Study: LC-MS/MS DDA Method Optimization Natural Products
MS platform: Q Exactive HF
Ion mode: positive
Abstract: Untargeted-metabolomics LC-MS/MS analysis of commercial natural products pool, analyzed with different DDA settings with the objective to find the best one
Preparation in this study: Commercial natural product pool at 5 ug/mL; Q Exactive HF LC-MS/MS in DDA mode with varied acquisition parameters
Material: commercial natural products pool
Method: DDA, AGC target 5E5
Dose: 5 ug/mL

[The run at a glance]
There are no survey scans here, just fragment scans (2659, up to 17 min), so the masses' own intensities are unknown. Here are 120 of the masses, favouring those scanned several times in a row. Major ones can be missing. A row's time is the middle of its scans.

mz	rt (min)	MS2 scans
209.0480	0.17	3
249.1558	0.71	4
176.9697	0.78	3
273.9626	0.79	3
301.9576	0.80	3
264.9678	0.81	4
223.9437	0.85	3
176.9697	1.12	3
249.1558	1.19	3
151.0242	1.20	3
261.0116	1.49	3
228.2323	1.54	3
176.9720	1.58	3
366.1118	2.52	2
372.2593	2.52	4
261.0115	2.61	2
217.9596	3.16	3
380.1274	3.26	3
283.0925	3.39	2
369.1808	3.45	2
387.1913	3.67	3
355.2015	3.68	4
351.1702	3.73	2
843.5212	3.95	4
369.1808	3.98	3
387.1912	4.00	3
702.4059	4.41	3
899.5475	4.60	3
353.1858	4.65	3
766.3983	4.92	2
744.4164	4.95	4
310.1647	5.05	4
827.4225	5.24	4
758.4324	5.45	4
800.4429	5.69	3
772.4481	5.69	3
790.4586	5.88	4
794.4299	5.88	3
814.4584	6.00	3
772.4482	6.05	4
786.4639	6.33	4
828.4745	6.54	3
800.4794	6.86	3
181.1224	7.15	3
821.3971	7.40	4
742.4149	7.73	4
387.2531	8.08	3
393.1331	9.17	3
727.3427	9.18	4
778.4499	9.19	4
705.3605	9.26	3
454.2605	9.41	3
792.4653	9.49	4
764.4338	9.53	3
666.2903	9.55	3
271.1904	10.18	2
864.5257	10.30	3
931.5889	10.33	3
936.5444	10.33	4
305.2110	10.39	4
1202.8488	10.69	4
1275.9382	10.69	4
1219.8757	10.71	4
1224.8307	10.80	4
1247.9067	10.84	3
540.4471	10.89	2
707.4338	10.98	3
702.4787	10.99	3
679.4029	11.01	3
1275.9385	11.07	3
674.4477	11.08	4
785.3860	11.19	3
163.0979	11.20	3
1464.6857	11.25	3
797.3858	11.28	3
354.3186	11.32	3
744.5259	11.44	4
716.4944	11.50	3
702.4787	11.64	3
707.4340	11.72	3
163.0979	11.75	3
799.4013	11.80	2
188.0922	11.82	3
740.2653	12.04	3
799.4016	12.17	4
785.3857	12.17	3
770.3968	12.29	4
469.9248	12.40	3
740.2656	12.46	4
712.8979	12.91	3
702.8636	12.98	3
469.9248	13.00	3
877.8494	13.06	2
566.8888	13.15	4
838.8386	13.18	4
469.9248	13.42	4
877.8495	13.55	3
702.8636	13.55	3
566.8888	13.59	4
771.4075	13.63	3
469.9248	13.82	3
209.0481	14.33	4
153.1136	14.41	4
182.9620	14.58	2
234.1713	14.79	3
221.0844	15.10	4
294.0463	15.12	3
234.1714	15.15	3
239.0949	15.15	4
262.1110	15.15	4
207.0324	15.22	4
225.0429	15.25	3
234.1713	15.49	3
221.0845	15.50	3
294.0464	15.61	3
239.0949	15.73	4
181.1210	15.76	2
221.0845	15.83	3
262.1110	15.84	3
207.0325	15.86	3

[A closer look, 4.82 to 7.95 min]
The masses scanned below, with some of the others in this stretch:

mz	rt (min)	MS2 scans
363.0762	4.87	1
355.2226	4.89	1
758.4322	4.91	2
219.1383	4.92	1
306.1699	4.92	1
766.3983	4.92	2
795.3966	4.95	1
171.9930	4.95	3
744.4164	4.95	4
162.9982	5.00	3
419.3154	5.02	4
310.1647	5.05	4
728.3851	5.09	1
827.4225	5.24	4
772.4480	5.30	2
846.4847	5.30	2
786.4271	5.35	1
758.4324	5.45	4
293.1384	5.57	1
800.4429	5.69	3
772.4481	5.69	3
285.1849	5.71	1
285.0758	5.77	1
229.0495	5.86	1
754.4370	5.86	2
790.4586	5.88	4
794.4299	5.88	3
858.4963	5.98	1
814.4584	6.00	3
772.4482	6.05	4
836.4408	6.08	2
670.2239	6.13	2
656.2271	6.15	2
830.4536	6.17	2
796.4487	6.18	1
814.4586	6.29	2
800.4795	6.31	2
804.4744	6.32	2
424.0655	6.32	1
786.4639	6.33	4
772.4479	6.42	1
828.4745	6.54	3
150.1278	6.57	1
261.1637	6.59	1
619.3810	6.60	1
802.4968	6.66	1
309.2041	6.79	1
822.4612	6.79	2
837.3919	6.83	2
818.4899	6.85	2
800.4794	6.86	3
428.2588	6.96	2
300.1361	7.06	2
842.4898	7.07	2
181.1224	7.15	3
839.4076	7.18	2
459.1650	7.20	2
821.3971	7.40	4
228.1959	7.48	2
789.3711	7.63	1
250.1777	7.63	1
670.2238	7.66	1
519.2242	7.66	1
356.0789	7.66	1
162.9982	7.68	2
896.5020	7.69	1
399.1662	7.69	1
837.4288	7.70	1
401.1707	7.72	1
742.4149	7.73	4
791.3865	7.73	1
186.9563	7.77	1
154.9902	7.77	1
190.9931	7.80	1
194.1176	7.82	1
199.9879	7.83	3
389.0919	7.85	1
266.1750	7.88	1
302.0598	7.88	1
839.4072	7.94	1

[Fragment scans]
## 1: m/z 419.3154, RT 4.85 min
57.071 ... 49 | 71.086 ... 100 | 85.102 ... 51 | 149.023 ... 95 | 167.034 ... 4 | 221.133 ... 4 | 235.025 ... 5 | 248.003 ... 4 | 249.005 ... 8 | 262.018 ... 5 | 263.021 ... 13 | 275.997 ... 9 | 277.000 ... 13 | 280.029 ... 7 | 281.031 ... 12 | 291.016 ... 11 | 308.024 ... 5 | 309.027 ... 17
Likely formula C26H42O4 ([M+H]+, ion C26H43O4+). A better scan would help confirm this.
Peak assignments:
- 221.133: C17H17+
- 167.034: C8H7O4+
- 149.023: C8H5O3+
- 85.102: C6H13+
- 71.086: C5H11+
- 57.071: C4H9+

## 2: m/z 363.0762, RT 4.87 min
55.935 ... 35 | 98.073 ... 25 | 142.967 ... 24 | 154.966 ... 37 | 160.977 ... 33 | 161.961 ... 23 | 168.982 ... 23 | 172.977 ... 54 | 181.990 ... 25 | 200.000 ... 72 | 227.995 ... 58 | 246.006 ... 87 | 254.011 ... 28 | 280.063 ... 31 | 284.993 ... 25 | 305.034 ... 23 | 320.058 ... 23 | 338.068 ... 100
Probably not a sample metabolite as such: iron adduct ion, FeC16H21NO5+.

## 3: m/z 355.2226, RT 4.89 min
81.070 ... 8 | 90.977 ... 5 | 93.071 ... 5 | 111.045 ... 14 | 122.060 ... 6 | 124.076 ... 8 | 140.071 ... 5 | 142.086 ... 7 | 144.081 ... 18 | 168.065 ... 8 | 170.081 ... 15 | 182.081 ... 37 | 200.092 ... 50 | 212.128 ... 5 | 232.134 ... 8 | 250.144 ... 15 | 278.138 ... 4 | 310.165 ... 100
Ranked ion formulas (unconfirmed): C18H31N2O5+ 0.63. Top candidate: [M+H]+ of C18H30N2O5. Under C18H31N2O5+: fragments: 310.165 C16H24NO5+, 250.144 C14H20NO3+, 212.128 C11H18NO3+, 200.092 C9H14NO4+, 182.081 C9H12NO3+, 170.081 C8H12NO3+, 168.065 C8H10NO3+, 144.081 C10H10N+, 142.086 C7H12NO2+, 140.071 C7H10NO2+, 124.076 C7H10NO+, 122.060 C7H8NO+, 111.045 C6H7O2+, 93.071 C7H9+, 81.070 C6H9+. Mass differences fit C2H7N to 310.165.

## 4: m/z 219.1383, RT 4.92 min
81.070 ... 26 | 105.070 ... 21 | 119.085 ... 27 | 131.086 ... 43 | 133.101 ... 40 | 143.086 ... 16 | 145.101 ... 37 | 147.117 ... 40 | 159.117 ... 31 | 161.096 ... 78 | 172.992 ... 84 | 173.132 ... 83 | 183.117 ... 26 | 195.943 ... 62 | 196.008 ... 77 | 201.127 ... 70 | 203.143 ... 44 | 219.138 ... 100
The ion is C14H19O2+.
Peak assignments:
- 219.138: precursor
- 201.127: C14H17O+ loss of H2O
- 183.117: C14H15+ loss of 2 H2O
- 173.132: C13H17+ loss of CH2O2
- 161.096: C11H13O+ loss of C3H6O
- 159.117: C12H15+ loss of C2H4O2
- 147.117: C11H15+ loss of C3H4O2
- 145.101: C11H13+ loss of C3H6O2
- 143.086: C11H11+ loss of C3H8O2
- 133.101: C10H13+ loss of C4H6O2
- 131.086: C10H11+ loss of C4H8O2
- 119.085: C9H11+
- 105.070: C8H9+
- 81.070: C6H9+

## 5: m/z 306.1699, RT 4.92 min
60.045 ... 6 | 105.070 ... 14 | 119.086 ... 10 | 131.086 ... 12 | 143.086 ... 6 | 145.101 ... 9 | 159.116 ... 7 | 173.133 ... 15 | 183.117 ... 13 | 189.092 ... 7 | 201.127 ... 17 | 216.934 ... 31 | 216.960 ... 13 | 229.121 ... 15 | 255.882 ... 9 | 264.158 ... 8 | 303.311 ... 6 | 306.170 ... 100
Best ion formula, uncertain: C17H24NO4+.
Structure candidates for C17H20O4 [M+NH4]+, most likely first:
- C=C1CC(OC(C)=O)C2C(=C)C(=O)OC2C2C(=C)CCC12, p=8%
- C=C1C(=O)OC2C1CCC(=C)C1CC(OC(C)=O)C(=C)C12, p=5%
- other, p=87%
Peak assignments:
- 306.170: precursor
- 201.127: C14H17O+
- 189.092: C12H13O2+
- 183.117: C14H15+
- 173.133: C13H17+
- 159.116: C12H15+
- 145.101: C11H13+
- 143.086: C11H11+
- 131.086: C10H11+
- 119.086: C9H11+
- 105.070: C8H9+
- 60.045: C2H6NO+

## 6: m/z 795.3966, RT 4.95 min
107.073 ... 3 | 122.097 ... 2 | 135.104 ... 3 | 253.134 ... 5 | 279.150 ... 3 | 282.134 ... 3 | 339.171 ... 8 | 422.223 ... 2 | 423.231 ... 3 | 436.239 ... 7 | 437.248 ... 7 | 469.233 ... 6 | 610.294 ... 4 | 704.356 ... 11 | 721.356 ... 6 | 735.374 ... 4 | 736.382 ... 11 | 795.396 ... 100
Best ion formula, uncertain: C45H55N4O9+.
Structure candidates for C45H54N4O9 [M+H]+, most likely first:
- CCC1=CC2CC(C(=O)OC)(c3cc4c(cc3OC)N(C)C3C(O)(C(=O)OC)C(OC(C)=O)C5(CC)C=CCN6CCC43C65)c3[nH]c4ccccc4c3C[N+]([O-])(C1)C2, p=21%
- CCC1(O)CC2CC(C(=O)OC)(c3cc4c(cc3OC)NC3C(O)(C(=O)OC)C(OC(C)=O)C5(CC)C=CCN6CCC43C65)C3=Nc4ccccc4C34CCN(C1)C24, p=5%
- CCC1=CC2CN(C1)CC1=C([NH+]([O-])c3ccccc31)C(C(=O)OC)(c1cc3c(cc1OC)N(C)C1C(O)(C(=O)OC)C(OC(C)=O)C4(CC)C=CCN5CCC31C54)C2, p=3%
- other, p=71%
Peak assignments:
- 795.396: precursor
- 736.382: C43H52N4O7+•
- 704.356: C39H50N3O9+ loss of C6H5N
- 610.294: C38H42O7+•
- 469.233: C26H33N2O6+
- 437.248: C31H33O2+
- 436.239: C29H30N3O+
- 423.231: C28H29N3O+•
- 422.223: C28H28N3O+
- 339.171: C20H23N2O3+
- 282.134: C14H20NO5+
- 279.150: C18H19N2O+
- 253.134: C16H17N2O+
- 135.104: C9H13N+•
- 122.097: C8H12N+
- 107.073: C7H9N+•

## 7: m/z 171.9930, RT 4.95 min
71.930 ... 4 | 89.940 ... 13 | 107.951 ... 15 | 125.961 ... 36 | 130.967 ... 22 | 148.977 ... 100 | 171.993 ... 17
Likely inorganic or metal-containing ion.

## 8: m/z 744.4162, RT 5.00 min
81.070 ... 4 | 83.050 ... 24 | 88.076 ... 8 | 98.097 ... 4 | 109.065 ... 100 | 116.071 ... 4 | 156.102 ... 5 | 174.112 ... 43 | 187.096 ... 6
[M+H]+ of C37H61NO14; best candidate, uncertain: Leucomycin A9, COC1C(O)CC(=O)OC(C)CC=CC=CC(O)C(C)CC(CC=O)C1OC1OC(C)C(OC2CC(C)(O)C(OC(C)=O)C(C)O2)C(N(C)C)C1O. Likely class: Organooxygen compounds.
Structure candidates for C37H61NO14 [M+H]+, most likely first:
- Leucomycin A9, COC1C(O)CC(=O)OC(C)CC=CC=CC(O)C(C)CC(CC=O)C1OC1OC(C)C(OC2CC(C)(O)C(OC(C)=O)C(C)O2)C(N(C)C)C1O, p=69%
- COC1C(OC(C)=O)CC(=O)OC(C)CC=CC=CC(O)C(C)CC(CC=O)C1OC1OC(C)C(OC2CC(C)(O)C(O)C(C)O2)C(N(C)C)C1O, p=4%
- other, p=27%
Peak assignments:
- 187.096: C9H15O4+
- 174.112: C8H16NO3+
- 156.102: C8H14NO2+
- 109.065: C7H9O+
- 98.097: C6H12N+
- 88.076: C4H10NO+
- 83.050: C5H7O+

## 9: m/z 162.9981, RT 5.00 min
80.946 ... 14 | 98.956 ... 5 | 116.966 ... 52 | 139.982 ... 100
Likely inorganic or metal-containing ion.

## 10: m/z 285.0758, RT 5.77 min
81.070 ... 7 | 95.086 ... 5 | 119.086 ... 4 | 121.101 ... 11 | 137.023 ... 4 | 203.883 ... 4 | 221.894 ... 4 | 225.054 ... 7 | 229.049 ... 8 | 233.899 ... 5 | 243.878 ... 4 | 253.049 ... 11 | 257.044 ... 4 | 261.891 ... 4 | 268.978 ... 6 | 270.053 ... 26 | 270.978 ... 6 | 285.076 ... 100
Likely formula C16H12O5 ([M+H]+, ion C16H13O5+).

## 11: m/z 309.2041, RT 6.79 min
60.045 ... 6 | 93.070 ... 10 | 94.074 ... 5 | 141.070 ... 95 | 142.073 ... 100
The ion is C21H26NO+. What was isolated is the M+1 isotope of that ion.

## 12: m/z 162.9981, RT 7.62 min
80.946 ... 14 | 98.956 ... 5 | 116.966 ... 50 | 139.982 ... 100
Likely inorganic or metal-containing ion.

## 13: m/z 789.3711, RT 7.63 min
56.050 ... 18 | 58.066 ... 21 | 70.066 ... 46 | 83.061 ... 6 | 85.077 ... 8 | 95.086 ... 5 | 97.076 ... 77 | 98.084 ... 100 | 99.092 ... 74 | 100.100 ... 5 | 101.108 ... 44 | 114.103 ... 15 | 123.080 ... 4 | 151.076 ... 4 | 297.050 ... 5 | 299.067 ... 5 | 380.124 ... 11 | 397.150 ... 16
Best ion formula, uncertain: C42H53N4O11+.
Peak assignments:
- 380.124: C20H18N3O5+
- 299.067: C15H11N2O5+
- 297.050: C15H9N2O5+
- 151.076: C9H11O2+
- 123.080: C8H11O+
- 114.103: C5H12N3+
- 101.108: C5H13N2+
- 99.092: C5H11N2+
- 97.076: C5H9N2+
- 95.086: C7H11+
- 85.077: C4H9N2+
- 83.061: C4H7N2+
- 70.066: C4H8N+
- 58.066: C3H8N+
- 56.050: C3H6N+

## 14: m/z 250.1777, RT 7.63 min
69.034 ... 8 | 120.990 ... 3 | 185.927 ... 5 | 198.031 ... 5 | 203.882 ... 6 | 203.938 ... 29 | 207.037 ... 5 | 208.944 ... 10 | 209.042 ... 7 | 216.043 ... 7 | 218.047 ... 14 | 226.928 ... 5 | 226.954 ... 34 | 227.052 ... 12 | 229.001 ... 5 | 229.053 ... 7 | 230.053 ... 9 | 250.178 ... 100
The ion is C13H25NNaO2+. This ion alone may not settle the call. Much of the strong signal is not assigned to this ion.

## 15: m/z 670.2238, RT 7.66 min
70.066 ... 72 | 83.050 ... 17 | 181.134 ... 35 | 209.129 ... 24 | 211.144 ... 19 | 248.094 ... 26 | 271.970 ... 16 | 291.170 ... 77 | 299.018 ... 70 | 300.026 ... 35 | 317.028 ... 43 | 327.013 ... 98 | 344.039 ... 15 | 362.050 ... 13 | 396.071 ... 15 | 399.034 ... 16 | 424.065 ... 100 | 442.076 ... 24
[M+H]+ of C32H40BrN5O6; a weak lead is CC(C)CC1C(=O)N2CCCC2C2(O)OC(NC(=O)C3(O)C=C4c5cccc6[nH]c(Br)c(c56)CC4N(C)C3)(C(C)C)C(=O)N12 or something close to it. Likely class: Ergoline and derivatives.
Structure candidates for C32H40BrN5O6 [M+H]+, most likely first:
- CC(C)CC1C(=O)N2CCCC2C2(O)OC(NC(=O)C3(O)C=C4c5cccc6[nH]c(Br)c(c56)CC4N(C)C3)(C(C)C)C(=O)N12, p=26%
- CCC(C)C1C(=O)N2CCCC2C2(O)OC(NC(=O)C3(O)C=C4c5cccc6[nH]c(Br)c(c56)CC4N(C)C3)(C(C)C)C(=O)N12 (in silico), p=6%
- other, p=68%
Peak assignments:
- 442.076: C21H21BrN3O3+
- 424.065: C21H19BrN3O2+
- 399.034: C19H16BrN2O3+
- 396.071: C20H19BrN3O+
- 362.050: C16H17BrN3O2+
- 344.039: C16H15BrN3O+
- 327.013: C16H12BrN2O+
- 317.028: C15H14BrN2O+
- 299.018: C15H12BrN2+
- 291.170: C16H23N2O3+
- 271.970: C13H7BrNO+
- 211.144: C11H19N2O2+
- 209.129: C11H17N2O2+
- 181.134: C10H17N2O+
- 83.050: C5H7O+
- 70.066: C4H8N+

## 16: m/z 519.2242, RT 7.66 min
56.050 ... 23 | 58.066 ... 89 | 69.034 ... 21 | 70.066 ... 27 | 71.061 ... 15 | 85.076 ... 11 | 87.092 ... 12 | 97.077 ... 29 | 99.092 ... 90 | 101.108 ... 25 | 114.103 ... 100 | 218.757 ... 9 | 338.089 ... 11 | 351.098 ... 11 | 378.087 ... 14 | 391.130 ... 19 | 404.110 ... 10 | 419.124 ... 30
[M+H]+ of C28H30N4O6; a weak lead is Lurtotecan, CCC1(O)C(=O)OCc2c1cc1n(c2=O)Cc2c-1nc1cc3c(cc1c2CN1CCN(C)CC1)OCCO3 or something close to it.
Peak assignments:
- 419.124: C23H19N2O6+
- 391.130: C22H19N2O5+
- 351.098: C19H15N2O5+
- 338.089: C18H14N2O5+•
- 114.103: C5H12N3+
- 101.108: C5H13N2+
- 99.092: C5H11N2+
- 97.077: C5H9N2+
- 87.092: C4H11N2+
- 85.076: C4H9N2+
- 71.061: C3H7N2+
- 70.066: C4H8N+
- 69.034: C4H5O+
- 58.066: C3H8N+
- 56.050: C3H6N+

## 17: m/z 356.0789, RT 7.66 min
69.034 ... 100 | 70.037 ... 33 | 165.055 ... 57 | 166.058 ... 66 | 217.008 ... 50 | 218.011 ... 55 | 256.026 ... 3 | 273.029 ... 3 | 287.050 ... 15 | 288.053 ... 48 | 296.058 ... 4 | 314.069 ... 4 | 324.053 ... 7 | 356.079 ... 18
Likely metal adduct ion.

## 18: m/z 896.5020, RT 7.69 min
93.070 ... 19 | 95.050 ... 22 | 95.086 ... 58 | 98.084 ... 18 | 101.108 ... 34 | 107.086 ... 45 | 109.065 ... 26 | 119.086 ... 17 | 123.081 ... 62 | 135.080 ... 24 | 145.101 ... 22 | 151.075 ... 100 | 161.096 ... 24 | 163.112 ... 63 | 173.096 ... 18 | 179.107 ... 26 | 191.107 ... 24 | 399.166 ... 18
Low-mass fragments fit 163.112 C11H15O+, 145.101 C11H13+, 135.080 C9H11O+, 123.081 C8H11O+, 119.086 C9H11+, 109.065 C7H9O+, 107.086 C8H11+, 101.108 C5H13N2+, 95.086 C7H11+, 95.050 C6H7O+, 93.070 C7H9+.

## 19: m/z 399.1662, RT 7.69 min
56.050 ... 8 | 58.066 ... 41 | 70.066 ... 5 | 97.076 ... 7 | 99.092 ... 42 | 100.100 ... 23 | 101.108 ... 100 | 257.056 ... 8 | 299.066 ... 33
Low-mass fragments fit 101.108 C5H13N2+, 99.092 C5H11N2+, 97.076 C5H9N2+.

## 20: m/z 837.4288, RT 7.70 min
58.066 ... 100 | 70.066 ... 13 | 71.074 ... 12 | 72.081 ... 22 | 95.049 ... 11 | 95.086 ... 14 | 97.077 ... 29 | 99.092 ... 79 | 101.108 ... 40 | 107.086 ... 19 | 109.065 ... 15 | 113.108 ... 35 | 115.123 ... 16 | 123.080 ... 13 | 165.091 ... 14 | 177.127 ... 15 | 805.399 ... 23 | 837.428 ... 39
Likely formula C44H60N4O12 ([M+H]+, ion C44H61N4O12+).
Structure candidates for C44H60N4O12 [M+H]+, most likely first:
- Rifametane, CCN(CC)C(C)=NN=Cc1c2c(O)c3c(O)c(C)c4c(c3c1O)C(=O)C(C)(OC=CC(OC)C(C)C(OC(C)=O)C(C)C(O)C(C)C(O)C(C)C=CC=C(C)C(=O)N2)O4, p=24%
- CCN1CCN(N=Cc2c3c(O)c4c(O)c(C)c5c(c4c2O)C(=O)C(C)(OC=CC(OC)C(C)C(OC(C)=O)C(C)C(O)C(C)C(O)C(C)C=CC=C(C)C(=O)N3)O5)CC1, p=23%
- COC1C=COC2(C)Oc3c(C)c(O)c4c(O)c(c(C=NN5CCCN(C)CC5)c(O)c4c3C2=O)NC(=O)C(C)=CC=CC(C)C(O)C(C)C(O)C(C)C(OC(C)=O)C1C, p=7%
- other, p=46%
Peak assignments:
- 837.428: precursor
- 177.127: C12H17O+
- 165.091: C10H13O2+
- 123.080: C8H11O+
- 115.123: C6H15N2+
- 113.108: C6H13N2+
- 109.065: C7H9O+
- 107.086: C8H11+
- 101.108: C5H13N2+
- 99.092: C5H11N2+
- 97.077: C5H9N2+
- 95.086: C7H11+
- 95.049: C6H7O+
- 72.081: C4H10N+
- 70.066: C4H8N+
- 58.066: C3H8N+

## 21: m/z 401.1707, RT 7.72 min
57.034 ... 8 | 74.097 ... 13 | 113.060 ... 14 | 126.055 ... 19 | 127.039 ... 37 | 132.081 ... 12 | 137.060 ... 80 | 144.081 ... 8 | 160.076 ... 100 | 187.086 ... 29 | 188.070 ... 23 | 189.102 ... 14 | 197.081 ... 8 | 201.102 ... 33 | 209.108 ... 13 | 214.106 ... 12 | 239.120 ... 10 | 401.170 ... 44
Likely formula C21H24N2O6 ([M+H]+, ion C21H25N2O6+).
Peak assignments:
- 401.170: precursor
- 209.108: C14H13N2+
- 201.102: C12H13N2O+
- 197.081: C10H13O4+
- 189.102: C11H13N2O+
- 188.070: C11H10NO2+
- 187.086: C11H11N2O+
- 160.076: C10H10NO+
- 144.081: C10H10N+
- 137.060: C8H9O2+
- 132.081: C9H10N+
- 127.039: C6H7O3+
- 126.055: C6H8NO2+
- 113.060: C6H9O2+
- 74.097: C4H12N+
- 57.034: C3H5O+

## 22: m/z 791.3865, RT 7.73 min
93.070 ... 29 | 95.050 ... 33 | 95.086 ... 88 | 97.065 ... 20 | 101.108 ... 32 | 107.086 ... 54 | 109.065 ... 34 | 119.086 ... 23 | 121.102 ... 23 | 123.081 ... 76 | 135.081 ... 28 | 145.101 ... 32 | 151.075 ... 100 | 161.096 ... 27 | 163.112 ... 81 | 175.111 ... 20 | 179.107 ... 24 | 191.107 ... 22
[M+H]+ of C42H54N4O11; a weak lead is COC1C=COC2(C)Oc3c(C)c(O)c4c(O)c(c5c(c4c3C2=O)=NC2(CCNCC2)N=5)NC(=O)C(C)=CC=CC(C)C(O)C(C)C(O)C(C)C(OC(C)=O)C1C or something close to it.
Peak assignments:
- 191.107: C12H15O2+
- 179.107: C11H15O2+
- 175.111: C12H15O+
- 163.112: C11H15O+
- 161.096: C11H13O+
- 151.075: C9H11O2+
- 145.101: C11H13+
- 135.081: C9H11O+
- 123.081: C8H11O+
- 121.102: C9H13+
- 119.086: C9H11+
- 109.065: C7H9O+
- 107.086: C8H11+
- 101.108: C5H13N2+
- 97.065: C6H9O+
- 95.086: C7H11+
- 95.050: C6H7O+
- 93.070: C7H9+

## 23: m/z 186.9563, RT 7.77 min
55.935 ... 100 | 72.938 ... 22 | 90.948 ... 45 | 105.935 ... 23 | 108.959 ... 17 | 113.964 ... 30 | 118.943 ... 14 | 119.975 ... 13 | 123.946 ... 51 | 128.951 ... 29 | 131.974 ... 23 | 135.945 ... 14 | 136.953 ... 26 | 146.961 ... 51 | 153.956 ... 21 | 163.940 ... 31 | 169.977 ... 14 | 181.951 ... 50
Likely inorganic or metal-containing ion.

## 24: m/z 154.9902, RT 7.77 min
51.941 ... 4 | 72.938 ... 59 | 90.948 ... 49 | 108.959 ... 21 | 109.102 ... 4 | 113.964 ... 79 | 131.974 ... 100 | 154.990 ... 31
Likely inorganic or metal-containing ion.

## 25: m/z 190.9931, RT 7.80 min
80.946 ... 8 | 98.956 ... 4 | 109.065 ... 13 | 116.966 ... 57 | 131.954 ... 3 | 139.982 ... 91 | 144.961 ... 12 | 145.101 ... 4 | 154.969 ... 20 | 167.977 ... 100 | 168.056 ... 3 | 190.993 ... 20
Likely inorganic or metal-containing ion.

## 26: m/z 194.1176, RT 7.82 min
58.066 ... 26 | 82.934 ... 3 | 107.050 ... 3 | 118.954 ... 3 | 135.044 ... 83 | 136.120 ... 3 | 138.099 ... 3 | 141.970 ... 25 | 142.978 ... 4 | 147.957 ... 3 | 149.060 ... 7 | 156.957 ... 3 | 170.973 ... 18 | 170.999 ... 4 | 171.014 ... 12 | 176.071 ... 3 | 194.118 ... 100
Likely formula C11H15NO2 ([M+H]+, ion C11H16NO2+). A better scan would help confirm this.
Peak assignments:
- 194.118: precursor
- 149.060: C9H9O2+ loss of C2H7N
- 135.044: C8H7O2+ loss of C3H9N
- 58.066: C3H8N+

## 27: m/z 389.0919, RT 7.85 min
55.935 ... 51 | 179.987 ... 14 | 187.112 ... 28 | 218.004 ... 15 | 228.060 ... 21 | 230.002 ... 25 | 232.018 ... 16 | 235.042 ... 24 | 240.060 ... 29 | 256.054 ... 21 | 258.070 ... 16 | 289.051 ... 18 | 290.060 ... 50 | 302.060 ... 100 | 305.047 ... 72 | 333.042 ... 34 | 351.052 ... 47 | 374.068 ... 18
Probably not a sample metabolite as such: iron adduct ion, FeC18H23NO5+.

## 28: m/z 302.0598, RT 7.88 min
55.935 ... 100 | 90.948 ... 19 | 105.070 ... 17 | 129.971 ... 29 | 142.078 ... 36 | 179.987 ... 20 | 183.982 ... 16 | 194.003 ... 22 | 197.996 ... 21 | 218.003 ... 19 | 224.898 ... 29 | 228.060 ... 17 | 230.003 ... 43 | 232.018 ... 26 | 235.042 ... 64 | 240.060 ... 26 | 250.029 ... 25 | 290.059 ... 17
Probably not a sample metabolite as such: iron adduct ion, FeC15H18O3+.

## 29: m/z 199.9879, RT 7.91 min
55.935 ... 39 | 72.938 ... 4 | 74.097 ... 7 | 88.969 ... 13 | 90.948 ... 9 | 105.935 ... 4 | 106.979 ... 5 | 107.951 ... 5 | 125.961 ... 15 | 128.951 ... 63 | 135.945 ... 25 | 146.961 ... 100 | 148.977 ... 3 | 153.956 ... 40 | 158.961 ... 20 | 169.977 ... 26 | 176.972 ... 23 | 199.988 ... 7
Likely inorganic or metal-containing ion.

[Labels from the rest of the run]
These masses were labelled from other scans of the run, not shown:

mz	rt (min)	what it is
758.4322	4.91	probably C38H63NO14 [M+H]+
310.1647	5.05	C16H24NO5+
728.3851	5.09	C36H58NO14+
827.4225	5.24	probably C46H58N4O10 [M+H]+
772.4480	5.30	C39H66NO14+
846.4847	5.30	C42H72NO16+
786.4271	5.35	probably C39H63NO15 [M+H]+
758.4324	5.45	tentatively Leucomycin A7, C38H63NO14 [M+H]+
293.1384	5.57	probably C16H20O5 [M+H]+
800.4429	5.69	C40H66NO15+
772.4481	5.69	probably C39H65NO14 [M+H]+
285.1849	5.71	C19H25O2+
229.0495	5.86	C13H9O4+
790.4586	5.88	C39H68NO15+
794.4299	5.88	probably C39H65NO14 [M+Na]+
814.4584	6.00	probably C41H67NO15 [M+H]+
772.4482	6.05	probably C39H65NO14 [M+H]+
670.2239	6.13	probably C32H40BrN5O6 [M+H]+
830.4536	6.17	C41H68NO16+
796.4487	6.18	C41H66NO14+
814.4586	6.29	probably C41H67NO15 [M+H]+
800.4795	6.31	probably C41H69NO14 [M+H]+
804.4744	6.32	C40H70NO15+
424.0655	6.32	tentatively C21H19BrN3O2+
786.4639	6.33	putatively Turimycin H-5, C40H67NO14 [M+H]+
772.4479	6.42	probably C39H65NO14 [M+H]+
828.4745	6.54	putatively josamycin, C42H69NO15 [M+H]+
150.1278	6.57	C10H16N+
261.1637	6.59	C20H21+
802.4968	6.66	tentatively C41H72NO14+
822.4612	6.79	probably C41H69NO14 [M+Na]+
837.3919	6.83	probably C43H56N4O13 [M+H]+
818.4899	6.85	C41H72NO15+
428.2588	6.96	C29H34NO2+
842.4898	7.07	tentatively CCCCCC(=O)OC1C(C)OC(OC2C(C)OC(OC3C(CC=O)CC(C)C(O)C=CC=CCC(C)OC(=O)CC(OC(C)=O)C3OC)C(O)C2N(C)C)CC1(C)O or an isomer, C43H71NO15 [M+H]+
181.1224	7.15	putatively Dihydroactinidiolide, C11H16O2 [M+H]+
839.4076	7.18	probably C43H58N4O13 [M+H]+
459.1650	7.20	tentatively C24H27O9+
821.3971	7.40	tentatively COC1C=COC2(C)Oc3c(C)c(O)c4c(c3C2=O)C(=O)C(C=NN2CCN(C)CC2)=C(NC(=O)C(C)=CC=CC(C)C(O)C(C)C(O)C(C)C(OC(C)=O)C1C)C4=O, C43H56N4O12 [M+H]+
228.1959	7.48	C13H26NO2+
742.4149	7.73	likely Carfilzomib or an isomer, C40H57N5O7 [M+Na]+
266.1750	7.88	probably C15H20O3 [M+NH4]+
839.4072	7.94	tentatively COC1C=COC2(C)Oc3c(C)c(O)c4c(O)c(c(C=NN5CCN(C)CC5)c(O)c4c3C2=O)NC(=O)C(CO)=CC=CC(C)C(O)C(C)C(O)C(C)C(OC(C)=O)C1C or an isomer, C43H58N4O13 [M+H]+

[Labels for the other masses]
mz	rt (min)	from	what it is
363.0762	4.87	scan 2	probably an iron adduct ion
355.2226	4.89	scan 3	unlabelled
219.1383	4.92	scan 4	C14H19O2+
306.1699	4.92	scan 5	tentatively C17H24NO4+
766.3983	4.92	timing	probably [M+Na]+ of the molecule that gives 744.4164 (tentatively Leucomycin A9)
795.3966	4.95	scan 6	tentatively C45H55N4O9+
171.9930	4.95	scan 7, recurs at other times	probably an inorganic or metal-containing ion (perhaps background, or a peak's tail)
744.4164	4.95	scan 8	tentatively Leucomycin A9, C37H61NO14 [M+H]+
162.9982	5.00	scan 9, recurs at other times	probably an inorganic or metal-containing ion (perhaps background, or a peak's tail)
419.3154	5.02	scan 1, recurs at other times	probably C26H42O4 [M+H]+ (perhaps background, or a peak's tail)
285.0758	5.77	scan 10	probably C16H12O5 [M+H]+
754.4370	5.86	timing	probably [M+H-H2O]+ of the molecule that gives 794.4299 (C39H65NO14)
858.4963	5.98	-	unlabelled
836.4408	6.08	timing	probably [M+Na]+ of the molecule that gives 814.4584 (C41H67NO15)
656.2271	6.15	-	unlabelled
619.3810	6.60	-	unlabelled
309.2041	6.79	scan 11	perhaps an isotope peak of C21H26NO+
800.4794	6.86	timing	probably [M+H]+ of the molecule that gives 822.4612 (C41H69NO14)
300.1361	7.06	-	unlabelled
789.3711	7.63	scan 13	tentatively C42H53N4O11+
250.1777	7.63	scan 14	probably C13H25NNaO2+ (the spectrum may be mixed)
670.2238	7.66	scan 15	tentatively CC(C)CC1C(=O)N2CCCC2C2(O)OC(NC(=O)C3(O)C=C4c5cccc6[nH]c(Br)c(c56)CC4N(C)C3)(C(C)C)C(=O)N12 or an isomer, C32H40BrN5O6 [M+H]+
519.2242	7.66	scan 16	tentatively Lurtotecan or an isomer, C28H30N4O6 [M+H]+
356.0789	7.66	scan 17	probably a metal adduct ion
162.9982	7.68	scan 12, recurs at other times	probably an inorganic or metal-containing ion (perhaps background, or a peak's tail)
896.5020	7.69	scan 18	unlabelled
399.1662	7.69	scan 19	unlabelled
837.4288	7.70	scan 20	probably C44H60N4O12 [M+H]+
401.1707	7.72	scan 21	probably C21H24N2O6 [M+H]+
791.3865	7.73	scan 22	tentatively COC1C=COC2(C)Oc3c(C)c(O)c4c(O)c(c5c(c4c3C2=O)=NC2(CCNCC2)N=5)NC(=O)C(C)=CC=CC(C)C(O)C(C)C(O)C(C)C(OC(C)=O)C1C or an isomer, C42H54N4O11 [M+H]+
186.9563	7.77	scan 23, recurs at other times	probably an inorganic or metal-containing ion (perhaps background, or a peak's tail)
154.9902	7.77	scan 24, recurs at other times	probably an inorganic or metal-containing ion (perhaps background, or a peak's tail)
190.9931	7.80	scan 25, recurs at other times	probably an inorganic or metal-containing ion (perhaps background, or a peak's tail)
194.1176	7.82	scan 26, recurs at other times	probably C11H15NO2 [M+H]+ (perhaps background, or a peak's tail)
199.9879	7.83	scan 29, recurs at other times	probably an inorganic or metal-containing ion (perhaps background, or a peak's tail)
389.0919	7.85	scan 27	probably an iron adduct ion
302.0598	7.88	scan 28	probably an iron adduct ion

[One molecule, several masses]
- At 4.95 min, 2 masses probably come from one molecule, tentatively Leucomycin A9 (C37H61NO14): 744.4164 [M+H]+ and 766.3983 [M+Na]+.
- At 5.88 min, 2 masses probably come from one molecule, C39H65NO14: 794.4299 [M+Na]+ and 754.4370 [M+H-H2O]+.
- At 6.00 min, 2 masses probably come from one molecule, C41H67NO15: 814.4584 [M+H]+ and 836.4408 [M+Na]+.
- At 6.79 min, 2 masses probably come from one molecule, C41H69NO14: 822.4612 [M+Na]+ and 800.4794 [M+H]+.